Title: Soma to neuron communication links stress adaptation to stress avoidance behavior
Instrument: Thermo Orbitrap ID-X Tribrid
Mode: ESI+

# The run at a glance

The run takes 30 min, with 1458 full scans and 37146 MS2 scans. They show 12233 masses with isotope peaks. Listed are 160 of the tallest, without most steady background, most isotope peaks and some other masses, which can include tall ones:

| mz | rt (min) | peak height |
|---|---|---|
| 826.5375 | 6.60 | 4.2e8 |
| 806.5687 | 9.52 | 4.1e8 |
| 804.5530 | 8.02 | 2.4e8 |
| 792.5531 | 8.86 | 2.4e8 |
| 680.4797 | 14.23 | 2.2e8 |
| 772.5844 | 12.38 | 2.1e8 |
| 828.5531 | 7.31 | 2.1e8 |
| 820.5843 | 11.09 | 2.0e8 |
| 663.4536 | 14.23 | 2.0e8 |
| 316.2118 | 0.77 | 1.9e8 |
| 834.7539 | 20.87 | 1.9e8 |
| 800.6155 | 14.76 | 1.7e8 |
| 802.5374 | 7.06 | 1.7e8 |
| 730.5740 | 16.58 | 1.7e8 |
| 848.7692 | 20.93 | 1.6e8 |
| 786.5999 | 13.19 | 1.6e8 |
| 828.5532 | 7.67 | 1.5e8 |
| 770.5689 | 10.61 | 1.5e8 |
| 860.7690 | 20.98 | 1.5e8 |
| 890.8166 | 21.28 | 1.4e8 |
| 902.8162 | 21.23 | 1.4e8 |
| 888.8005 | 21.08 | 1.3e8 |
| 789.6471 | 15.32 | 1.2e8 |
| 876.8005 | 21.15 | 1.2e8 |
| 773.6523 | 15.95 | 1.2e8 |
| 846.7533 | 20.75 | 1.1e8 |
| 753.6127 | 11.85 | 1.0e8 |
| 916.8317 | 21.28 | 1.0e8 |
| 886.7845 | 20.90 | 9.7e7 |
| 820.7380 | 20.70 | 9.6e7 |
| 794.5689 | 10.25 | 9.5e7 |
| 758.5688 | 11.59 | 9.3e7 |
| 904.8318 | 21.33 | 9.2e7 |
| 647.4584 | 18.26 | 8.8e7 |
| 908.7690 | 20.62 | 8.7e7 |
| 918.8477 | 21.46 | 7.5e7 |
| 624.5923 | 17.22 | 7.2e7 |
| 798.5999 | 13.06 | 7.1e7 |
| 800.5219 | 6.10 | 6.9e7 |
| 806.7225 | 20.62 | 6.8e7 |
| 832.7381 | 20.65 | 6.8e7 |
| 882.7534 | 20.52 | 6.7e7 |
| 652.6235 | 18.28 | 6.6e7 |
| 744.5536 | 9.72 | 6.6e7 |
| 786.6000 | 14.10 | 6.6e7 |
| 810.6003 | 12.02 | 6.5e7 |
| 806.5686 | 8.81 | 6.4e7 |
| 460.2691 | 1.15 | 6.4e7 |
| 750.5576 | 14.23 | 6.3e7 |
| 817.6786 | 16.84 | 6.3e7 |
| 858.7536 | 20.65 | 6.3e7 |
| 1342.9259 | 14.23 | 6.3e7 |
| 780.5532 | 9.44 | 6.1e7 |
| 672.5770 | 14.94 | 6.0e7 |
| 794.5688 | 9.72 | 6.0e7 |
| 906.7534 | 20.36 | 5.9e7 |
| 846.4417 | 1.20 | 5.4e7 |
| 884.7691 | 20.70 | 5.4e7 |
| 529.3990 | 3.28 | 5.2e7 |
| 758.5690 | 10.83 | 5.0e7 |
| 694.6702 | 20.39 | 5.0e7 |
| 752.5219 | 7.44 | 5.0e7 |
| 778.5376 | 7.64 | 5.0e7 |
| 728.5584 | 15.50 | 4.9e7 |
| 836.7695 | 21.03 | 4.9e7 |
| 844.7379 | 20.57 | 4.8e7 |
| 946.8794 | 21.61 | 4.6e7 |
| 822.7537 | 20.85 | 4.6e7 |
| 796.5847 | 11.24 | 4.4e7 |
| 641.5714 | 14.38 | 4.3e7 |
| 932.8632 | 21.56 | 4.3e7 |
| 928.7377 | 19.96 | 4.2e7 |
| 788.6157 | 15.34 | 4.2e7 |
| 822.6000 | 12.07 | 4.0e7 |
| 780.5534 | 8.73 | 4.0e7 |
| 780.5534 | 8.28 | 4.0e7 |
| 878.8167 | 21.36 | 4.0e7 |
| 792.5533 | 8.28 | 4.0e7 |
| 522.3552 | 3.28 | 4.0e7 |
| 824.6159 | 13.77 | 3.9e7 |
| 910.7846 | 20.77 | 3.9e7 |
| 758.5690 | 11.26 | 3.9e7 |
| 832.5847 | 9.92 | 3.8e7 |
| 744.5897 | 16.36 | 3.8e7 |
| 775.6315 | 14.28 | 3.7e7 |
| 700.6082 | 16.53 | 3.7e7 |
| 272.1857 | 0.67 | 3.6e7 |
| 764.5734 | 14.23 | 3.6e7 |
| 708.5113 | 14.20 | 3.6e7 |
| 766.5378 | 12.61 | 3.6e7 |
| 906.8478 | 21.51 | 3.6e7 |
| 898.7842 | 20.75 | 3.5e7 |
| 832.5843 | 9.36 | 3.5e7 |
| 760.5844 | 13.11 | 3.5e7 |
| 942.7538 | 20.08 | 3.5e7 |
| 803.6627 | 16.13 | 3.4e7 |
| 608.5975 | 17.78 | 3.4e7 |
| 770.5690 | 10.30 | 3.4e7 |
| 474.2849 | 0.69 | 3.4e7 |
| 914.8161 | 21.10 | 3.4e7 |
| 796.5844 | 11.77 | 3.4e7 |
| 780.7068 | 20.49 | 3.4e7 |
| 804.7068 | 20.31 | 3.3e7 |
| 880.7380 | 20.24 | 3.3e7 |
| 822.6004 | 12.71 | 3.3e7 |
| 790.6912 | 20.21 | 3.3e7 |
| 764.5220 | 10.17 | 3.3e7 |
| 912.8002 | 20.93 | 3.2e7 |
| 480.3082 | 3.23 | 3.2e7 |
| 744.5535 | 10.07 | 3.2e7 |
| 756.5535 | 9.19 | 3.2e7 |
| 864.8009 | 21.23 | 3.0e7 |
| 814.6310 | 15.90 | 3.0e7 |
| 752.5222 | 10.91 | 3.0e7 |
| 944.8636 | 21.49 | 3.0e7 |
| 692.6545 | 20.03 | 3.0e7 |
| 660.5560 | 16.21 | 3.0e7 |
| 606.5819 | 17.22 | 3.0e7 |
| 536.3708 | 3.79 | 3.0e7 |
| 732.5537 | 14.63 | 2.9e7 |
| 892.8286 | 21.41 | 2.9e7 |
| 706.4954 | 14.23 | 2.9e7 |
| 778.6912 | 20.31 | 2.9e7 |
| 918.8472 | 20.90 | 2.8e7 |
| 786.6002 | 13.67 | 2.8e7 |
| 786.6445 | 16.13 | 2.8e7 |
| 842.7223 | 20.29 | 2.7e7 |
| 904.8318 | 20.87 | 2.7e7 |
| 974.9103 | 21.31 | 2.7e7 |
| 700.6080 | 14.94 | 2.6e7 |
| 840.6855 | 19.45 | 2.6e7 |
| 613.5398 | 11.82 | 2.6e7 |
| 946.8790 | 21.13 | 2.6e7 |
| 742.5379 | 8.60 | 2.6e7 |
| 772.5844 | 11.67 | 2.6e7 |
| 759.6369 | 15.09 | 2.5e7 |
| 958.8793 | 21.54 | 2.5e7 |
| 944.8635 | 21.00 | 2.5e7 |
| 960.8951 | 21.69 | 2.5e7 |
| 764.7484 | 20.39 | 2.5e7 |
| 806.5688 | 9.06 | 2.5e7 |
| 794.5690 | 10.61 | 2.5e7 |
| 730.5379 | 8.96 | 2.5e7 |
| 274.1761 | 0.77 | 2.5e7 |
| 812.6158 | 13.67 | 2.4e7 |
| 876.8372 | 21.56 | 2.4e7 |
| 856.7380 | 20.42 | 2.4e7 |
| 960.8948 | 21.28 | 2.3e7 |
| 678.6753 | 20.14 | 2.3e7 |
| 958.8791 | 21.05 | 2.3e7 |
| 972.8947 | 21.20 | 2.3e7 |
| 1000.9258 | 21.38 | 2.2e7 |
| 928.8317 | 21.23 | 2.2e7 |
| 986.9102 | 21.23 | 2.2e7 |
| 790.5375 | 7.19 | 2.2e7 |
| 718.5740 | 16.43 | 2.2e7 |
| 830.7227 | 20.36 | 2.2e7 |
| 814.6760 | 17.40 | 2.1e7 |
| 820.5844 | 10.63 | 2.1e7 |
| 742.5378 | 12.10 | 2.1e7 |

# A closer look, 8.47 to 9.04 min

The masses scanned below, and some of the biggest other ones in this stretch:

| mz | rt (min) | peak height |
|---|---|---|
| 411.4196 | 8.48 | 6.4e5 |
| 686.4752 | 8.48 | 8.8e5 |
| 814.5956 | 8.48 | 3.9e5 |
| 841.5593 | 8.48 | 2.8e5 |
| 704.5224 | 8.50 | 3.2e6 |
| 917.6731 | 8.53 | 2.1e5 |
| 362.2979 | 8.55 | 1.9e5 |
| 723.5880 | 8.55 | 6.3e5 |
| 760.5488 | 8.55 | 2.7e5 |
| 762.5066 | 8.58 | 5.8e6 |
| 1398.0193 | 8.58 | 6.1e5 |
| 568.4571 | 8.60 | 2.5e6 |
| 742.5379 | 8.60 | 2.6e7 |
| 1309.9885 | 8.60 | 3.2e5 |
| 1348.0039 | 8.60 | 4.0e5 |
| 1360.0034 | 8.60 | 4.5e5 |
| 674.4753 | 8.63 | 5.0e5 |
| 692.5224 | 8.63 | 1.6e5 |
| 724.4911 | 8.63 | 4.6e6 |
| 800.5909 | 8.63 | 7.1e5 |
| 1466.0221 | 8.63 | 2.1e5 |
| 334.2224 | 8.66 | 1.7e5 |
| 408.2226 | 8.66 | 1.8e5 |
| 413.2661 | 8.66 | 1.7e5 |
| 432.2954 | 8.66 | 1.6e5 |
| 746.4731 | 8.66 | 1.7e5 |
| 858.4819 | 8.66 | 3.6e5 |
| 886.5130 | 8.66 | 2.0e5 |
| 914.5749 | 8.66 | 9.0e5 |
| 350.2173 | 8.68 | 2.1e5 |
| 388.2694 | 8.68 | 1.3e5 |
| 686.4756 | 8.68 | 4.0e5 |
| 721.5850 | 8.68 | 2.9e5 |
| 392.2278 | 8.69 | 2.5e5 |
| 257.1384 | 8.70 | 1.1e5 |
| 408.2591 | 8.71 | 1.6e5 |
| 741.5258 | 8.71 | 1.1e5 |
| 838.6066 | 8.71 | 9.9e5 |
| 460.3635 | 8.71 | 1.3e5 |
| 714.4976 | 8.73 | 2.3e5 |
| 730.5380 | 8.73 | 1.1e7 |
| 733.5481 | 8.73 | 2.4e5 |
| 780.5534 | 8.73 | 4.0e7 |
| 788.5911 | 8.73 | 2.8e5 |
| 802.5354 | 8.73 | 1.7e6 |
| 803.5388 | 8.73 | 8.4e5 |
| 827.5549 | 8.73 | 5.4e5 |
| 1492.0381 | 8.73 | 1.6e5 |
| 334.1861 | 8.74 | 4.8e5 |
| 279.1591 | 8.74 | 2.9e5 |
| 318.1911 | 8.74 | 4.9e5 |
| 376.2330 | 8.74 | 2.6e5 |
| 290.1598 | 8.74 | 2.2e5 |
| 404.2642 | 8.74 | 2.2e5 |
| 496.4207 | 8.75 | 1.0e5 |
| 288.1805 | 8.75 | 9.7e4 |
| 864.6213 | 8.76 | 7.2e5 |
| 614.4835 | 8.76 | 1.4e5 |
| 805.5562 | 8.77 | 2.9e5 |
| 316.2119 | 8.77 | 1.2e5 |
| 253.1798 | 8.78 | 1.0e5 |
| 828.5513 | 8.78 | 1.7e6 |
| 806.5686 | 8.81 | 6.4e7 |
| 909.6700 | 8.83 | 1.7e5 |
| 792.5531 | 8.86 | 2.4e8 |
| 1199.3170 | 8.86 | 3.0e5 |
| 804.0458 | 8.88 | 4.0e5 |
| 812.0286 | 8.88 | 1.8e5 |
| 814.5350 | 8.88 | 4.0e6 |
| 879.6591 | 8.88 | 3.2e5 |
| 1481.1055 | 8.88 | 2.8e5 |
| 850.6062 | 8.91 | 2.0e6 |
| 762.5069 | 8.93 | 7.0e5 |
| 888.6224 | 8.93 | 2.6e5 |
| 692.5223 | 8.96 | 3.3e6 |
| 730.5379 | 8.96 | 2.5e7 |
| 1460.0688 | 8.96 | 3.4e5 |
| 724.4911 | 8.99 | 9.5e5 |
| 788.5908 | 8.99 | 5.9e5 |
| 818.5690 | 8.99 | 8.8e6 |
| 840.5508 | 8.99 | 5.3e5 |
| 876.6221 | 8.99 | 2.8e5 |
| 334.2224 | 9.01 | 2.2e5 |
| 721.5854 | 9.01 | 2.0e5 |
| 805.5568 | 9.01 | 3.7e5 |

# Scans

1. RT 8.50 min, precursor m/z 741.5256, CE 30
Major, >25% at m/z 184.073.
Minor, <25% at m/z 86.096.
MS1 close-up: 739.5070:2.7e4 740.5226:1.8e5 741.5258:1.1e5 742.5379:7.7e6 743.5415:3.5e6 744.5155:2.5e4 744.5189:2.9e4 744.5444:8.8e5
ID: Ion formula C41H75NO8P+; adduct and structure open. Estimated probability 0.93. Likely class: Glycerophospholipids. The selected precursor is its M+1 isotope peak.

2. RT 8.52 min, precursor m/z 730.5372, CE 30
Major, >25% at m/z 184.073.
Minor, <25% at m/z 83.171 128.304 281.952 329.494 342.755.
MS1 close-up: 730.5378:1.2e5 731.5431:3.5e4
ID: Likely formula C40H76NO8P ([M+H]+, ion C40H77NO8P+). Estimated probability 0.87. Likely class: Glycerophospholipids.
Annotated peaks:
  m/z 184.073 C5H15NO4P+

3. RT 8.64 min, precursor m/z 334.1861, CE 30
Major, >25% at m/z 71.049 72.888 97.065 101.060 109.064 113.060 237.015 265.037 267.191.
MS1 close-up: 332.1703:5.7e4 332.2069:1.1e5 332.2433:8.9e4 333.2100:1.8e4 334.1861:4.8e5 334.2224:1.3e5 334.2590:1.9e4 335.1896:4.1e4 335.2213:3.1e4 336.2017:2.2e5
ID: Ion formula probably C15H28NO7+. A better scan would help confirm this. Estimated probability 0.88.
Annotated peaks:
  m/z 71.049 C4H7O+
  m/z 97.065 C6H9O+
  m/z 101.060 C5H9O2+
  m/z 109.064 C7H9O+
  m/z 113.060 C6H9O2+

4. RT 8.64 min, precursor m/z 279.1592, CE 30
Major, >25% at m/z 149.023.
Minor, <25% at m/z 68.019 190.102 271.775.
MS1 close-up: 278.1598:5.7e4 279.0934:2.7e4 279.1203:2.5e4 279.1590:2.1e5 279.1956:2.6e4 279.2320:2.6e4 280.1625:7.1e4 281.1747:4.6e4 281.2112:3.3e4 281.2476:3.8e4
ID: Ion formula probably C16H23O4+. Estimated probability 0.89. Likely class: Benzene and substituted derivatives.
Possible structures for C16H22O4 [M+H]+ (probability):
  Dibutyl phthalate, CCCCOC(=O)c1ccccc1C(=O)OCCCC: 0.26
  Diisobutyl phthalate, CC(C)COC(=O)c1ccccc1C(=O)OCC(C)C: 0.05
  Octyl hydrogen phthalate, CCCCCCCCOC(=O)c1ccccc1C(=O)O: 0.04
  other: 0.65
Annotated peaks:
  m/z 149.023 C8H5O3+

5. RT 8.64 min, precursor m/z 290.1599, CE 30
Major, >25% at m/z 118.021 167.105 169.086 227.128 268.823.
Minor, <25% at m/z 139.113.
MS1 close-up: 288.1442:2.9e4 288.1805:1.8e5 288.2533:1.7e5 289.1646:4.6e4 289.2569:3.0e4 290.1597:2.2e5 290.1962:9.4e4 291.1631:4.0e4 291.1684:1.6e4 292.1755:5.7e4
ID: Ion formula C13H24NO6+; adduct and structure open. A better scan would help confirm this.

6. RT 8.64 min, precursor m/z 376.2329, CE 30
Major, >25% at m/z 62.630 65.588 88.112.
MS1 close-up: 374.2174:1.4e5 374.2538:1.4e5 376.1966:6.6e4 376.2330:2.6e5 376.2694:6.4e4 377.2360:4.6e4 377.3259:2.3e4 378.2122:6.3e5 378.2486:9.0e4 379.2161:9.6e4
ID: Ion formula probably C18H34NO7+. A better scan would help confirm this. Estimated probability 0.83.
Annotated peaks:
  m/z 88.112 C5H14N+

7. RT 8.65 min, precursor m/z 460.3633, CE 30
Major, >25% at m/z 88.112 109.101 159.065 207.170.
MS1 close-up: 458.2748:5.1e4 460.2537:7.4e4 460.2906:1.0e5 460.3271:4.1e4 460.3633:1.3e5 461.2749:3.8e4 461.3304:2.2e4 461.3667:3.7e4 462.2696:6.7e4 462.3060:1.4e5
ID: Ion formula probably C25H50NO6+. Estimated probability 0.71. The spectrum may be mixed.
Annotated peaks:
  m/z 109.101 C8H13+
  m/z 159.065 C7H11O4+

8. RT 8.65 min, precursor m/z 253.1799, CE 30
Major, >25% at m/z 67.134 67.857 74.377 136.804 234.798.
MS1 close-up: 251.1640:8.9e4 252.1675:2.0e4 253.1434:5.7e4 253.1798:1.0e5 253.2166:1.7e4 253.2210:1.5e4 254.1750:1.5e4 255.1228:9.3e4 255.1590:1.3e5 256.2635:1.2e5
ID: Ion formula probably C15H25O3+. A better scan would help confirm this. Some main peaks are unassigned, so the spectrum may be mixed.

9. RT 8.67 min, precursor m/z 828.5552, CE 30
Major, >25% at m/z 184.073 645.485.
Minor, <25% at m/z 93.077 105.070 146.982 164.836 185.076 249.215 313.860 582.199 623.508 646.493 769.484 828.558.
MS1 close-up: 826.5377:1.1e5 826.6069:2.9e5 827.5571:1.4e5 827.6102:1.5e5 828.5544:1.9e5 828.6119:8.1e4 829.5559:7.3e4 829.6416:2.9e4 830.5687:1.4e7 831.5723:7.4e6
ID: Likely the lipid PC 40:9 (C48H78NO8P, [M+H]+). A better scan would help confirm this. Estimated probability 0.73.
Annotated peaks:
  m/z 184.073 C5H15NO4P+
  m/z 828.558 C48H79NO8P+ (precursor)

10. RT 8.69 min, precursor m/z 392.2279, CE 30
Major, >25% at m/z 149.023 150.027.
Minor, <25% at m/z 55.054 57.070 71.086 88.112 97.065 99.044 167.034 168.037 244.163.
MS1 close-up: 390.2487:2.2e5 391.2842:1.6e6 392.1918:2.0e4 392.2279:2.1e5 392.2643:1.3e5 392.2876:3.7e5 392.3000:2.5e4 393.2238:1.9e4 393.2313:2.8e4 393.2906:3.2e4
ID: Ion formula probably C18H34NO8+. Another ion of the same compound would help confirm this. Estimated probability 0.67. The spectrum may be mixed.
Annotated peaks:
  m/z 55.054 C4H7+
  m/z 57.070 C4H9+
  m/z 71.086 C5H11+
  m/z 88.112 C5H14N+
  m/z 97.065 C6H9O+
  m/z 99.044 C5H7O2+
  m/z 149.023 C8H5O3+
  m/z 167.034 C8H7O4+

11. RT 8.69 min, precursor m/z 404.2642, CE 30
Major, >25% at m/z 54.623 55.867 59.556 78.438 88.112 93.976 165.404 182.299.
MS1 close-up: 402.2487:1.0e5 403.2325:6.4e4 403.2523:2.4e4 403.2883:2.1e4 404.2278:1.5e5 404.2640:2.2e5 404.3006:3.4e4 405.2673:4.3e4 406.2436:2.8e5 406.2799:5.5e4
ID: Ion formula probably C20H38NO7+. A better scan would help confirm this. Some main peaks are unassigned, so the spectrum may be mixed.

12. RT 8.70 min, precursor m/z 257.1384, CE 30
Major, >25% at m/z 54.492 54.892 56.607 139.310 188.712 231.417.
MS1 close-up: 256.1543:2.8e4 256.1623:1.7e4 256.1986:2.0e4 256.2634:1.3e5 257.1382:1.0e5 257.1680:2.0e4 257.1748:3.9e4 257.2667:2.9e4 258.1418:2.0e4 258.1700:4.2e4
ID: Ion formula probably C13H21O5+. Another ion of the same compound would help confirm this. Some main peaks are unassigned, so the spectrum may be mixed.

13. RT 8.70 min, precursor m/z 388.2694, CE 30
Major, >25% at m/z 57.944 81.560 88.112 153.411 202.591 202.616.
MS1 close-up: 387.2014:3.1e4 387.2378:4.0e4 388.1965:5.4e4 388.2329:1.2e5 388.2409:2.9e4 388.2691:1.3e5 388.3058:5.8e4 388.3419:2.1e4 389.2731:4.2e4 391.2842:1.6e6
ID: Ion formula probably C20H38NO6+. A better scan would help confirm this. Some main peaks are unassigned, so the spectrum may be mixed. The spectrum may be mixed.

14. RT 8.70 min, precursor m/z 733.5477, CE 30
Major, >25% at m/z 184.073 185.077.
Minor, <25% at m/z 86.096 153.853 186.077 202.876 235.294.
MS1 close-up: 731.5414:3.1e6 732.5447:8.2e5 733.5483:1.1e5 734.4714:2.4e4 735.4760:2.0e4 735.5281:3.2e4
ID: A weak lead: PC 29:0, C37H74NO8P, [M+CH3CN+H]+. Another ion of the same compound would help confirm this. Estimated probability 0.51.
Annotated peaks:
  m/z 86.096 C5H12N+
  m/z 184.073 C5H15NO4P+

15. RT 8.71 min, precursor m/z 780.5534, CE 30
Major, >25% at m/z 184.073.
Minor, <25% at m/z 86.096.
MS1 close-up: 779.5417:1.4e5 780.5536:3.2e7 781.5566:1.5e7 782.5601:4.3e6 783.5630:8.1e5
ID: Likely formula C44H78NO8P ([M+H]+, ion C44H79NO8P+). Estimated probability 1.00. Likely class: Glycerophospholipids.
Annotated peaks:
  m/z 184.073 C5H15NO4P+

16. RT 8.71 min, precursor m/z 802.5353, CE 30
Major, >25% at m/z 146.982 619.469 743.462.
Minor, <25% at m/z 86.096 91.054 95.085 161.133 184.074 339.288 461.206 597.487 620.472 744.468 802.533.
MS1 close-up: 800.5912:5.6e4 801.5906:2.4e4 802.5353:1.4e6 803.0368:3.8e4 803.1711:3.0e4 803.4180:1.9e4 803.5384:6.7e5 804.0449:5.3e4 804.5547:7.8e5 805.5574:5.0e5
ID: Elutes with scan 15, and the two masses fit one molecule, C44H78NO8P, as [M+H]+ there and [M+Na]+ here. The ion is then C44H78NNaO8P+.
Annotated peaks:
  m/z 86.096 C5H12N+
  m/z 146.982 C2H5NaO4P+
  m/z 597.487 C39H65O4+
  m/z 743.462 C41H69NaO8P+
  m/z 802.533 C44H78NNaO8P+ (precursor)

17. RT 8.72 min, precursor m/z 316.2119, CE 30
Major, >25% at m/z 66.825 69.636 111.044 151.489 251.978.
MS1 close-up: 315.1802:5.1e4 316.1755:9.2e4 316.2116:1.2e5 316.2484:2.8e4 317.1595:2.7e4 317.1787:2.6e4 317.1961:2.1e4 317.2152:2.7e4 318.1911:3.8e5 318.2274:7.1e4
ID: Ion formula C16H30NO5+; adduct and structure open. A better scan would help confirm this. Some main peaks are unassigned, so the spectrum may be mixed. The spectrum may be mixed.

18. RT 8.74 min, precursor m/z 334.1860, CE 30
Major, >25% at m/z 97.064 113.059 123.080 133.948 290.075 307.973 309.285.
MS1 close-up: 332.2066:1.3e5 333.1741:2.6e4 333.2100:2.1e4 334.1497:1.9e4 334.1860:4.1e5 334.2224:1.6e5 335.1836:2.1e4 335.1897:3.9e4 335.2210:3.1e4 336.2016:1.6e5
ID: Likely formula C15H24O7 ([M+NH4]+, ion C15H28NO7+). A better scan would help confirm this. Estimated probability 0.75.
Annotated peaks:
  m/z 97.064 C6H9O+
  m/z 113.059 C6H9O2+
  m/z 123.080 C8H11O+

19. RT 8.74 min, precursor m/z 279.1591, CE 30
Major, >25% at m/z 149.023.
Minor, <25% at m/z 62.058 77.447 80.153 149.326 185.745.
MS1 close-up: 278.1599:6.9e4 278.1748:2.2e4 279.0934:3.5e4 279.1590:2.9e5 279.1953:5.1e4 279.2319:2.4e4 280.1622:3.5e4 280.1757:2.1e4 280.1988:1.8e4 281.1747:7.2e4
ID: Likely formula C16H22O4 ([M+H]+, ion C16H23O4+). Estimated probability 0.81. Likely class: Benzene and substituted derivatives. A better scan would help confirm this.
Possible structures for C16H22O4 [M+H]+ (probability):
  Dibutyl phthalate, CCCCOC(=O)c1ccccc1C(=O)OCCCC: 0.29
  Diisobutyl phthalate, CC(C)COC(=O)c1ccccc1C(=O)OCC(C)C: 0.20
  Octyl hydrogen phthalate, CCCCCCCCOC(=O)c1ccccc1C(=O)O: 0.04
  other: 0.47
Annotated peaks:
  m/z 149.023 C8H5O3+

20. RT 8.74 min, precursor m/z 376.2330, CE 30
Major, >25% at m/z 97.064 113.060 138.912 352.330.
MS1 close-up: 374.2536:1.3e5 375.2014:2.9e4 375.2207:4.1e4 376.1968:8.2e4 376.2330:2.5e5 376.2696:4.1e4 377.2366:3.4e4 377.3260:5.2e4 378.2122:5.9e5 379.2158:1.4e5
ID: Ion formula probably C18H34NO7+. A better scan would help confirm this. Estimated probability 0.83.
Annotated peaks:
  m/z 97.064 C6H9O+
  m/z 113.060 C6H9O2+

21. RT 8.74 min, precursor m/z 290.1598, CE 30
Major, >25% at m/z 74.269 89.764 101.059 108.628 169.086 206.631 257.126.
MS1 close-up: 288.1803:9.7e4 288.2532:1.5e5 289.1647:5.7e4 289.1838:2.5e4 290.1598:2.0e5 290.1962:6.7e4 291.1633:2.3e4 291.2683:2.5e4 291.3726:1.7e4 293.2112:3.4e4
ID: Ion formula probably C13H24NO6+. Estimated probability 0.64.
Possible structures for C13H23NO6 [M+H]+ (probability):
  diethyl 2-[(2S)-4-methyl-1-nitropentan-2-yl]propanedioate, CCOC(=O)C(C(=O)OCC)C(CC(C)C)C[N+](=O)[O-]: 0.18
  other: 0.82
Annotated peaks:
  m/z 101.059 C5H9O2+
  m/z 169.086 C9H13O3+
  m/z 257.126 C12H19NO5+•

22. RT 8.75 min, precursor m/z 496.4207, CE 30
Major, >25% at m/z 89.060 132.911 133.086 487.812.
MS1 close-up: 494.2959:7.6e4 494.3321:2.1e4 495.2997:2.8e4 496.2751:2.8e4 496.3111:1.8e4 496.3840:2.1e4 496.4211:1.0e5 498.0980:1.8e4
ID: Likely formula C26H54O7 ([M+NH4]+, ion C26H58NO7+). Estimated probability 0.92. Likely class: Organooxygen compounds. A better scan would help confirm this.
Possible structures for C26H54O7 [M+NH4]+ (probability):
  3,6,9,12,15,18-Hexaoxadotriacontan-1-ol, CCCCCCCCCCCCCCOCCOCCOCCOCCOCCOCCO: 0.42
  other: 0.58

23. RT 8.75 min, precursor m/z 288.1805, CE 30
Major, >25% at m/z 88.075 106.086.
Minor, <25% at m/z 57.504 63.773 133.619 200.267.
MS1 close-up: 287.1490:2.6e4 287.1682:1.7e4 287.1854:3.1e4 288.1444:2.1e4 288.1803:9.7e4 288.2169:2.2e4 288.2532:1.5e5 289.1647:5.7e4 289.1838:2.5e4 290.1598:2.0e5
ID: Ion formula C14H26NO5+; adduct and structure open. Estimated probability 0.98. The spectrum may be mixed.
Annotated peaks:
  m/z 88.075 C4H10NO+
  m/z 106.086 C4H12NO2+

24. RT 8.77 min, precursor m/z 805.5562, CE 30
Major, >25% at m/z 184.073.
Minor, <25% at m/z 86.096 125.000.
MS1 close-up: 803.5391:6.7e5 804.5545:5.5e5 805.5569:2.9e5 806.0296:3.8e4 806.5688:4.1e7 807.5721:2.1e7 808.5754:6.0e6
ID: Likely the lipid PC 38:7 (C46H78NO8P, [M+H]+). The selected precursor is its M+1 isotope peak. Estimated probability 0.88.

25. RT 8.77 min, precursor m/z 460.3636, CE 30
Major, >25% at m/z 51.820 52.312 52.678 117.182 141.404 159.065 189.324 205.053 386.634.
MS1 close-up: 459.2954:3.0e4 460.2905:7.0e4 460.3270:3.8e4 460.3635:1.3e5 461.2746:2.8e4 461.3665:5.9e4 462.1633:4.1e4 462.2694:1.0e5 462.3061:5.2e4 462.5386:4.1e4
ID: Ion formula C25H50NO6+; adduct and structure open. A better scan would help confirm this. Some main peaks are unassigned, so the spectrum may be mixed.

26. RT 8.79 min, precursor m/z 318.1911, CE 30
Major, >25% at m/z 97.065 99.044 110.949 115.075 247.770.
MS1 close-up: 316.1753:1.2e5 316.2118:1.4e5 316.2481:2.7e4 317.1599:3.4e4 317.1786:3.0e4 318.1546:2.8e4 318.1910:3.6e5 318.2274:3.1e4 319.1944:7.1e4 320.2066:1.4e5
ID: Ion formula probably C15H28NO6+. Estimated probability 0.64.
Annotated peaks:
  m/z 97.065 C6H9O+
  m/z 99.044 C5H7O2+
  m/z 115.075 C6H11O2+

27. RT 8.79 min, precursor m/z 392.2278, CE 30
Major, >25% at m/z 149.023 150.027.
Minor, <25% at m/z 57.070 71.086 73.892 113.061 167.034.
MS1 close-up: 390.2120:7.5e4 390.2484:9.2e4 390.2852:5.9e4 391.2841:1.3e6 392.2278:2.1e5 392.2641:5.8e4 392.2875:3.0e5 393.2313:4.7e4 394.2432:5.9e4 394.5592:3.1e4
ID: Ion formula probably C18H34NO8+. Another ion of the same compound would help confirm this. Estimated probability 0.72. The spectrum may be mixed.
Annotated peaks:
  m/z 57.070 C4H9+
  m/z 71.086 C5H11+
  m/z 149.023 C8H5O3+
  m/z 167.034 C8H7O4+

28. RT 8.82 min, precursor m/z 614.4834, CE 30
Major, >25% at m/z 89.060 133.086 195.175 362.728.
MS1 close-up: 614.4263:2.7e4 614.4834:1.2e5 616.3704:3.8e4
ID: Likely formula C31H64O10 ([M+NH4]+, ion C31H68NO10+). Estimated probability 0.72.
Possible structures for C31H64O10 [M+NH4]+ (probability):
  CCCCCCCCCCCCCOCCOCCOCCOCCOCCOCCOCCOCCOCCO: 0.18
  other: 0.82
Annotated peaks:
  m/z 89.060 C4H9O2+
  m/z 133.086 C6H13O3+
  m/z 195.175 C13H23O+

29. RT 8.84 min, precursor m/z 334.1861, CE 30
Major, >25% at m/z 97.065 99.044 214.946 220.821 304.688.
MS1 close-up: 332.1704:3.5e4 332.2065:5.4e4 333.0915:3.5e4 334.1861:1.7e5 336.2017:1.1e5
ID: Ion formula probably C15H28NO7+. A better scan would help confirm this. Some main peaks are unassigned, so the spectrum may be mixed.

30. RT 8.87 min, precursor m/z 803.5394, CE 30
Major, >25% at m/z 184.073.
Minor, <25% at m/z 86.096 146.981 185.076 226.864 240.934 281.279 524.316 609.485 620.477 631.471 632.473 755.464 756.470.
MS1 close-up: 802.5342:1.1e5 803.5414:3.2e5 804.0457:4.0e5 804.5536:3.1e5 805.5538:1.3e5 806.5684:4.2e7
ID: Ion formula C44H78NNaO8P+; adduct and structure open. Estimated probability 0.97. Likely class: Glycerophospholipids. The selected precursor is its M+1 isotope peak. The spectrum may be mixed.

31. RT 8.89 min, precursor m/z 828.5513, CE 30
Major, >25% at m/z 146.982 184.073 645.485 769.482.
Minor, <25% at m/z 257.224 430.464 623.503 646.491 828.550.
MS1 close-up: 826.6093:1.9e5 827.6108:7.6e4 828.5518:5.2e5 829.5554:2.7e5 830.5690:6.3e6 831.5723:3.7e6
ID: A weak lead: PC 38:6, C46H80NO8P, [M+Na]+. Estimated probability 0.65.
Annotated peaks:
  m/z 146.982 C2H5NaO4P+
  m/z 623.503 C41H67O4+
  m/z 828.550 C46H80NNaO8P+ (precursor)

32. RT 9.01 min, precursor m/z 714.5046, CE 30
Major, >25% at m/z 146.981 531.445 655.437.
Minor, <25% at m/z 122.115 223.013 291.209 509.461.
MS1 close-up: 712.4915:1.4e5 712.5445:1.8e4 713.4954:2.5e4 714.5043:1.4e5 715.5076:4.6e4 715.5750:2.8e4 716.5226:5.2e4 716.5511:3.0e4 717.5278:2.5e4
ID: Ion formula probably C37H74NNaO8P+. A better scan would help confirm this.

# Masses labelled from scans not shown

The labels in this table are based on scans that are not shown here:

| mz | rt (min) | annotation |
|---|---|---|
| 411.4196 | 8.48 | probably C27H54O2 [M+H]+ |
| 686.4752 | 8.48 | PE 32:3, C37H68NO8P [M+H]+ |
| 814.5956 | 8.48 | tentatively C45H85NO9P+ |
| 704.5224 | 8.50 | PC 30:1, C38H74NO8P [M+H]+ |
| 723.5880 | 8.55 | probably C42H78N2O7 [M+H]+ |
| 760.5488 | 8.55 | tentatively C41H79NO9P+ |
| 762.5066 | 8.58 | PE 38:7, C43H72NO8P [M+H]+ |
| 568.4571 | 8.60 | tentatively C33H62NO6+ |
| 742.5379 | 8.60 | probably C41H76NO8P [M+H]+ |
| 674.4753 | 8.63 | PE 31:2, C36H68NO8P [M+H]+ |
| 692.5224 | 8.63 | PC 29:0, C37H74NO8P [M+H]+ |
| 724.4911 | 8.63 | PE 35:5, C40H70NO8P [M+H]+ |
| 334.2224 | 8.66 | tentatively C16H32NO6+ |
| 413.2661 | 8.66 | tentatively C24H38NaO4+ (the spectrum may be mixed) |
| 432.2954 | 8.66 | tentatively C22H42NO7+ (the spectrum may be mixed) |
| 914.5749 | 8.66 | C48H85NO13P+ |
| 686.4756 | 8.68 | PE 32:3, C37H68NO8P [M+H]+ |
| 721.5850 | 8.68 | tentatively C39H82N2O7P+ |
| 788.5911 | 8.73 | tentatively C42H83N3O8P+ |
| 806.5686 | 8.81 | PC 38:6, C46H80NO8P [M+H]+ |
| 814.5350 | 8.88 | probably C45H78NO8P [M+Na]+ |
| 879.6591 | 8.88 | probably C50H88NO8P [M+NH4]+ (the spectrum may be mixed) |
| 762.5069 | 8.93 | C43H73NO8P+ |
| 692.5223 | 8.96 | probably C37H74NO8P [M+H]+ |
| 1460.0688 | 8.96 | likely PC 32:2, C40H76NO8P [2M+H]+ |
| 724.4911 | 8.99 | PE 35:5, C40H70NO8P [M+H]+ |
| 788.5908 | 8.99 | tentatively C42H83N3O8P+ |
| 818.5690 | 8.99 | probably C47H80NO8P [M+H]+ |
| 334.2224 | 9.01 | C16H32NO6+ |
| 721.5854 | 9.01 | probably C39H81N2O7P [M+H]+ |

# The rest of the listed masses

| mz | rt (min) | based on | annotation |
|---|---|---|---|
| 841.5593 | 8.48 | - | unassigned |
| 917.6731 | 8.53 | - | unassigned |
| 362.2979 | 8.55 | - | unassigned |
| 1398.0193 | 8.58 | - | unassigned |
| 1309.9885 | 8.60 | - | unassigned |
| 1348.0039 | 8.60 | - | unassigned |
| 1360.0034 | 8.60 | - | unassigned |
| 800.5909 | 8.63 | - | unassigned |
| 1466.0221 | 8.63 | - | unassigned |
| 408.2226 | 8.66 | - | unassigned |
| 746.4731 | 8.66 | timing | probably [M+Na]+ of the molecule that gives 724.4911 (PE 35:5) |
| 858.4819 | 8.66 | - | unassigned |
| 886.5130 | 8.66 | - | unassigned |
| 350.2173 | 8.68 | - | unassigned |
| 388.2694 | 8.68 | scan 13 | tentatively C20H38NO6+ (the spectrum may be mixed) |
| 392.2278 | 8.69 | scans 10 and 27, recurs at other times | tentatively C18H34NO8+ (the spectrum may be mixed) (perhaps background, or a peak's tail) |
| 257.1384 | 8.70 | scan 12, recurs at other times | tentatively C13H21O5+ (the spectrum may be mixed) (perhaps background, or a peak's tail) |
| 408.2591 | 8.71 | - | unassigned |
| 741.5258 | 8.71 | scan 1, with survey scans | probably an isotope peak of 740.5227 |
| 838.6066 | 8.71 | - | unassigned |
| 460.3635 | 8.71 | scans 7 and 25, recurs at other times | tentatively C25H50NO6+ (the spectrum may be mixed) (perhaps background, or a peak's tail) |
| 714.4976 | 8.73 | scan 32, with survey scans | probably an isotope peak of 712.4911, and not the ion that its scan alone suggests |
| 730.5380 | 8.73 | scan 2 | probably C40H76NO8P [M+H]+ |
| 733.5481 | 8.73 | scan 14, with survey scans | probably an isotope peak of 730.5380, and not the ion that its scan alone suggests |
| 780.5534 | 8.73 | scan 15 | probably C44H78NO8P [M+H]+ |
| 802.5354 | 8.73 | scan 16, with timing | probably [M+Na]+ of the molecule that gives 780.5534 (C44H78NO8P) |
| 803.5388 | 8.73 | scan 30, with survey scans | probably an isotope peak of 802.5354 |
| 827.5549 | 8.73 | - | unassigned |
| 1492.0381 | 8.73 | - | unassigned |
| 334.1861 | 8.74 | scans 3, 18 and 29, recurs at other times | probably C15H24O7 [M+NH4]+ (perhaps background, or a peak's tail) |
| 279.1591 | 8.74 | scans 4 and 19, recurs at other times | probably C16H22O4 [M+H]+ (perhaps background, or a peak's tail) |
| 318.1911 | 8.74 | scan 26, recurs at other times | tentatively C15H28NO6+ (perhaps background, or a peak's tail) |
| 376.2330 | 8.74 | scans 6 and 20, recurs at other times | tentatively C18H34NO7+ (perhaps background, or a peak's tail) |
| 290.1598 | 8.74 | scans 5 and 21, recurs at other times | probably C13H24NO6+ (perhaps background, or a peak's tail) |
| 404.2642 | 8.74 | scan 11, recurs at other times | tentatively C20H38NO7+ (the spectrum may be mixed) (perhaps background, or a peak's tail) |
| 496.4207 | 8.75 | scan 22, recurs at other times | probably C26H54O7 [M+NH4]+ (perhaps background, or a peak's tail) |
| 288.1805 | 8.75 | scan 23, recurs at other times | C14H26NO5+ (the spectrum may be mixed) (perhaps background, or a peak's tail) |
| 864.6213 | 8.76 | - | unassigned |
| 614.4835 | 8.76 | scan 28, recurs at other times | probably C31H64O10 [M+NH4]+ (perhaps background, or a peak's tail) |
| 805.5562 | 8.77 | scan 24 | perhaps an isotope peak of C46H79NO8P+ |
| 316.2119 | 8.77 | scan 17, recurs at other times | probably C16H30NO5+ (the spectrum may be mixed) (perhaps background, or a peak's tail) |
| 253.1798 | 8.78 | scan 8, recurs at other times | tentatively C15H25O3+ (the spectrum may be mixed) (perhaps background, or a peak's tail) |
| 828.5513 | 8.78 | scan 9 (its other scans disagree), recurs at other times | likely PC 40:9, C48H78NO8P [M+H]+ (perhaps background, or a peak's tail) |
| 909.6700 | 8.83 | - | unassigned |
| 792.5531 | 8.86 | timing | probably [M+H]+ of the molecule that gives 814.5350 (C45H78NO8P) |
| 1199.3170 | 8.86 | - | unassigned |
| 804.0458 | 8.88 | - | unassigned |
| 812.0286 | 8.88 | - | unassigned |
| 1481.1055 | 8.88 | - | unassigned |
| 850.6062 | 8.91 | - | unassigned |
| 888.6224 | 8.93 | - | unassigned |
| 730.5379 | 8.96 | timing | probably [M+H]+ of the molecule that gives 1460.0688 (likely PC 32:2) |
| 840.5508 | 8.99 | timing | probably [M+Na]+ of the molecule that gives 818.5690 (C47H80NO8P) |
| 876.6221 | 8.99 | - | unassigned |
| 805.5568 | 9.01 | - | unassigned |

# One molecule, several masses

- At 8.63 min, 2 masses probably come from one molecule, PE 35:5 (C40H70NO8P): 724.4911 [M+H]+ and 746.4731 [M+Na]+.
- At 8.73 min, 2 masses probably come from one molecule, C44H78NO8P: 780.5534 [M+H]+ and 802.5354 [M+Na]+.
- At 8.88 min, 2 masses probably come from one molecule, C45H78NO8P: 814.5350 [M+Na]+ and 792.5531 [M+H]+.
- At 8.96 min, 2 masses probably come from one molecule, likely PC 32:2 (C40H76NO8P): 1460.0688 [2M+H]+ and 730.5379 [M+H]+.
- At 8.99 min, 2 masses probably come from one molecule, C47H80NO8P: 818.5690 [M+H]+ and 840.5508 [M+Na]+.